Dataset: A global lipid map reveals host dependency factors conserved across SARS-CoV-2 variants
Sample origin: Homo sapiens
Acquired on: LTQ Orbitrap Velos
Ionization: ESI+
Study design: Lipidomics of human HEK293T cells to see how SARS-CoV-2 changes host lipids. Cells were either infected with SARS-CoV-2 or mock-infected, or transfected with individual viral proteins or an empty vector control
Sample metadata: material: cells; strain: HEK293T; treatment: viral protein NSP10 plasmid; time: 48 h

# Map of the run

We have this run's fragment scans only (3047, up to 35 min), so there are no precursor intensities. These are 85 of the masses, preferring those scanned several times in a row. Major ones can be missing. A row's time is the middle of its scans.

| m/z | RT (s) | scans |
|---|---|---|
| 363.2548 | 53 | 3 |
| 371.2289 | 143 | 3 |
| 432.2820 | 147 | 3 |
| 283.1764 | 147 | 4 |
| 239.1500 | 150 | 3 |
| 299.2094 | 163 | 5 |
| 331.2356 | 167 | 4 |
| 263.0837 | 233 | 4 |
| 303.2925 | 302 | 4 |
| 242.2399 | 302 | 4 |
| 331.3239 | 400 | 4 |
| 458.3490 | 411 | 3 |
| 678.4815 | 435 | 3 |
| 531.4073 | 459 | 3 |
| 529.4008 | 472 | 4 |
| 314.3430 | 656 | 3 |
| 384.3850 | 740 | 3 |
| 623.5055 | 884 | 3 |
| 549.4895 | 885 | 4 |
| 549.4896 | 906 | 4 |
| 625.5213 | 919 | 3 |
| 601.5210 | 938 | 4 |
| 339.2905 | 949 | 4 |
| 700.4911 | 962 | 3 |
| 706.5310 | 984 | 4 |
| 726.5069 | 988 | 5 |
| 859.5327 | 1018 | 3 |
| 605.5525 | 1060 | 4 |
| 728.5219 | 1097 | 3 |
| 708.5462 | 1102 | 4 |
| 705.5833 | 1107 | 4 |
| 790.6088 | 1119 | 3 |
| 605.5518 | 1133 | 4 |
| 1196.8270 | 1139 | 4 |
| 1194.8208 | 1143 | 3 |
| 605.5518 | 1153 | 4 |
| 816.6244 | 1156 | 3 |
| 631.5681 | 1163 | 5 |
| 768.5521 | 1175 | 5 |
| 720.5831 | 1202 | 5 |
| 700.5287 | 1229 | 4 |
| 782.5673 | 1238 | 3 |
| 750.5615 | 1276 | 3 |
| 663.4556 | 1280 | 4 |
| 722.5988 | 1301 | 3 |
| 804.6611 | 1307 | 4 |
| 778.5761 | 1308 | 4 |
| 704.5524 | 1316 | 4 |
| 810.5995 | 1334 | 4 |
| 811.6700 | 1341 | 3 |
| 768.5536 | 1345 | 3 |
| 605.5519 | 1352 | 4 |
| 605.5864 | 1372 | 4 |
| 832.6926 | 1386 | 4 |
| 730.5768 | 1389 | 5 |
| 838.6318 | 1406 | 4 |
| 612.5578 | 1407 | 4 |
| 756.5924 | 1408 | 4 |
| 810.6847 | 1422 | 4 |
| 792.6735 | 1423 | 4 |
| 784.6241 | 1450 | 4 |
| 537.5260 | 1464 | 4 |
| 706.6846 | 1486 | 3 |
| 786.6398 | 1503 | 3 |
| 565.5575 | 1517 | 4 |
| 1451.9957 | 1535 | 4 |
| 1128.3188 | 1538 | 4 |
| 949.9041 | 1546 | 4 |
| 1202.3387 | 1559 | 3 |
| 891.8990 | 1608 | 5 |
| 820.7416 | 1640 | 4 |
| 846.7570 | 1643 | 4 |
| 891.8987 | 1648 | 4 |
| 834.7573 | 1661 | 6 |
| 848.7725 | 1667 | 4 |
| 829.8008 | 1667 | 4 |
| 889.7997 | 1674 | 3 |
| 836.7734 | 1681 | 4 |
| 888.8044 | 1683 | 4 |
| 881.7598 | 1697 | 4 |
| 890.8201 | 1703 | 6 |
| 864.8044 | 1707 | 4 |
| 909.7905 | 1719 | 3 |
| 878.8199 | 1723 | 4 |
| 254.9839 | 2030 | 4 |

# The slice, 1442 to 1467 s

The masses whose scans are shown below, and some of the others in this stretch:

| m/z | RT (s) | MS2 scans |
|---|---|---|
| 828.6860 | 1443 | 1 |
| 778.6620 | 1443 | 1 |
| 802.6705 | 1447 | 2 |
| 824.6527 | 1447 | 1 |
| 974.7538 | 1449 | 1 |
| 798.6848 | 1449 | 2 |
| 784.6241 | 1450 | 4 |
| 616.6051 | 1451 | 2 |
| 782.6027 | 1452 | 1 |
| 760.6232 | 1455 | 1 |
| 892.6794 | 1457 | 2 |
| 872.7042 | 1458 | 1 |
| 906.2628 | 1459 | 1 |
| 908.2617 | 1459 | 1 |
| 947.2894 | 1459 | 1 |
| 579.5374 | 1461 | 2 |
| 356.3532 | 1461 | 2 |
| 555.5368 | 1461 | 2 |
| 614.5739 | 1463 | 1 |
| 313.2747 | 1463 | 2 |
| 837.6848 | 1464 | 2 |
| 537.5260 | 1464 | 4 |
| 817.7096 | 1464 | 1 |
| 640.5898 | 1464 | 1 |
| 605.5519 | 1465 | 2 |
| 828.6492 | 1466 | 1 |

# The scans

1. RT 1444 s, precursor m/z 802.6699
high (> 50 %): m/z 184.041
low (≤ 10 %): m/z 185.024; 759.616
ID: Tentative composition C46H93NO7P+. This scan alone may not settle the call.

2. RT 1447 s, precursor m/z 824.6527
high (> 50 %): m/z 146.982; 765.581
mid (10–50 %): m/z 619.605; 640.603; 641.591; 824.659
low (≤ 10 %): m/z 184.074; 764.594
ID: Tentative composition C46H92NNaO7P+. (p = 0.64).
Peaks: m/z 824.659 C46H92NNaO7P+ precursor | m/z 765.581 C43H83NaO7P+ loss of C3H9N | m/z 764.594 C43H84NNaO6P+ loss of C3H8O | m/z 641.591 C43H77O3+ | m/z 619.605 C41H79O3+ | m/z 146.982 C2H5NaO4P+

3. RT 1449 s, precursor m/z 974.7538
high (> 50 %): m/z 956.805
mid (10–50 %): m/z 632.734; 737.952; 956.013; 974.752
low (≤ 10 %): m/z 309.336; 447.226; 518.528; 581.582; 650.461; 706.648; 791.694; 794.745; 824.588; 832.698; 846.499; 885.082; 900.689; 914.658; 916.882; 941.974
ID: Tentative composition C54H104NO13+. This scan alone may not settle the call. Some main peaks are unassigned, so the spectrum may be mixed.

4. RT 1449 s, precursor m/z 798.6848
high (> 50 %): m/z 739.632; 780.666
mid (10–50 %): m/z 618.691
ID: Tentative composition C47H92NO8+. This scan alone may not settle the call. (p = 0.80)

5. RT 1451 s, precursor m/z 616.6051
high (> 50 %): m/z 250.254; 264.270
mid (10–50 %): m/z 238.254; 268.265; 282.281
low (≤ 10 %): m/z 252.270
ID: Fragments are those of a ceramide. Mass fits Cer 41:2;O2, C41H79NO3, as [M+H-H2O]+.
Peaks: m/z 282.281 C18H36NO+ | m/z 268.265 C17H34NO+ | m/z 264.270 C18H34N+ | m/z 252.270 C17H34N+ | m/z 250.254 C17H32N+ | m/z 238.254 C16H32N+

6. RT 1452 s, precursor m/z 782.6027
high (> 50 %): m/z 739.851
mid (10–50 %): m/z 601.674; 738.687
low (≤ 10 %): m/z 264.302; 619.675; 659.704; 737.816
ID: Tentative composition C43H86NNaO7P+. This scan alone may not settle the call. Some main peaks are unassigned, so the spectrum may be mixed.

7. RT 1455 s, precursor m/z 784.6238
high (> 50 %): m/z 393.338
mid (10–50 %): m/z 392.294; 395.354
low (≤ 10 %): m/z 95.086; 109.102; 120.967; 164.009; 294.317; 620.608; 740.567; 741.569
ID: Ion C45H87NO7P+, likely [M+H]+ of C45H86NO7P; structure open. (p = 0.99).
Peaks: m/z 395.354 C25H47O3+ | m/z 393.338 C25H45O3+ | m/z 392.294 C20H43NO4P+ | m/z 294.317 C20H40N+ | m/z 109.102 C8H13+ | m/z 95.086 C7H11+

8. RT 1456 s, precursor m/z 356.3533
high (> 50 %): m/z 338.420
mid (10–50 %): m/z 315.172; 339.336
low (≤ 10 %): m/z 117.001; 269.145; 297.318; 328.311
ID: Composition C22H46NO2+; not identified further. Some main peaks are unassigned, so the spectrum may be mixed.

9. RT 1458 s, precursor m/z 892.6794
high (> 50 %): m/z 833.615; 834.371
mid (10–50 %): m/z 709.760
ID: Composition C50H96NNaO8P+; not identified further. This scan alone may not settle the call. Some main peaks are unassigned, so the spectrum may be mixed.

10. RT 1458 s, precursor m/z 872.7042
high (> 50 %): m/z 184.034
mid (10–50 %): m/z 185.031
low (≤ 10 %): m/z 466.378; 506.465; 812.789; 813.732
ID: Tentative composition C50H97NO8P+. The selected precursor is its M+2 isotope peak.

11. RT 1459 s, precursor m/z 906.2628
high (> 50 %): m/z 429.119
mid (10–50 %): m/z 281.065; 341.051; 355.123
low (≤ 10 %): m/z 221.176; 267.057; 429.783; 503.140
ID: Likely siloxane background ion. This scan alone may not settle the call. (p = 0.93)

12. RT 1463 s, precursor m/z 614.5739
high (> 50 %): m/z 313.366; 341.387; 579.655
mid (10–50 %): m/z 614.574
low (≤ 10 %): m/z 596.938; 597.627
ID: Tentative composition C37H76NO5+. This scan alone may not settle the call. Some main peaks are unassigned, so the spectrum may be mixed.

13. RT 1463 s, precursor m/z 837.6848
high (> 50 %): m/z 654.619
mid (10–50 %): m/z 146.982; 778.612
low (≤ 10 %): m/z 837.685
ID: Probably SM 42:1;O2, C47H95N2O6P, as [M+Na]+. (p = 0.83).
Peaks: m/z 837.685 C47H95N2NaO6P+ precursor | m/z 778.612 C44H86NNaO6P+ loss of C3H9N | m/z 146.982 C2H5NaO4P+

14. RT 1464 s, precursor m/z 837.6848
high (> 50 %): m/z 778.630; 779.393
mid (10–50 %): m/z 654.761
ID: Composition C47H95N2NaO6P+; not identified further. This scan alone may not settle the call.

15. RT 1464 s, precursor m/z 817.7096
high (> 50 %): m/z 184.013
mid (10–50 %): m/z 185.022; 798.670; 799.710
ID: Tentative composition C47H96N2O6P+. The selected precursor is its M+2 isotope peak.

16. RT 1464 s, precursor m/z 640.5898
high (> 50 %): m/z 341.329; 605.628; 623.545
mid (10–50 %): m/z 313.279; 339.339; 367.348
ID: Composition C39H78NO5+; not identified further. This scan alone may not settle the call. Some main peaks are unassigned, so the spectrum may be mixed.

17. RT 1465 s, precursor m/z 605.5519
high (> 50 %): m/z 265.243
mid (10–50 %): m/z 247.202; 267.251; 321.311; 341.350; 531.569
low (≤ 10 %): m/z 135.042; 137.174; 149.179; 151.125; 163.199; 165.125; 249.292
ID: Tentative composition C39H73O4+. Some main peaks are unassigned, so the spectrum may be mixed.

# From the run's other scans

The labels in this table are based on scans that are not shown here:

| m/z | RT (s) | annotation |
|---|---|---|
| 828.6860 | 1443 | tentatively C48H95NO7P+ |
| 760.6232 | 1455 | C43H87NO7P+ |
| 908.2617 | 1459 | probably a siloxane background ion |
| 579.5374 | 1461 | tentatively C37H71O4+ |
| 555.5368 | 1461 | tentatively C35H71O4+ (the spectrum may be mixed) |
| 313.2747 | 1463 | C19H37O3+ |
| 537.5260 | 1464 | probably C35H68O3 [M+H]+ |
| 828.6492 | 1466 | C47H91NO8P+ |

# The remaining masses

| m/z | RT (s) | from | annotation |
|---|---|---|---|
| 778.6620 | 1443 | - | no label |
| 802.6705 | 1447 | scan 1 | tentatively C46H93NO7P+ |
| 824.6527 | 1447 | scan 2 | tentatively C46H92NNaO7P+ |
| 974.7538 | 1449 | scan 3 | tentatively C54H104NO13+ (the spectrum may be mixed) |
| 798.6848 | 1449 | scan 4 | tentatively C47H92NO8+ |
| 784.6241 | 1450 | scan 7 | probably C45H86NO7P [M+H]+ |
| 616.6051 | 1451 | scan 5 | Cer 41:2;O2, C41H79NO3 [M+H-H2O]+ |
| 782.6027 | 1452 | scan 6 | tentatively C43H86NNaO7P+ (the spectrum may be mixed) |
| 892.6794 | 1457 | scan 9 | probably C50H96NNaO8P+ (the spectrum may be mixed) |
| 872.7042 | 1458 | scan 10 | perhaps an isotope peak of C50H97NO8P+ |
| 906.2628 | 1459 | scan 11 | probably a siloxane background ion |
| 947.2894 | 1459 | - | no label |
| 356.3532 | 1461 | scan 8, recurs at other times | probably C22H46NO2+ (the spectrum may be mixed) (perhaps background, or a peak's tail) |
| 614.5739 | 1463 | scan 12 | tentatively C37H76NO5+ (the spectrum may be mixed) |
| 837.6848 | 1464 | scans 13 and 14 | likely SM 42:1;O2, C47H95N2O6P [M+Na]+ |
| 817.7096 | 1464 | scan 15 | perhaps an isotope peak of C47H96N2O6P+ |
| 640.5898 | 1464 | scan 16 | probably C39H78NO5+ (the spectrum may be mixed) |
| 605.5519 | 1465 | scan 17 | tentatively C39H73O4+ (the spectrum may be mixed) |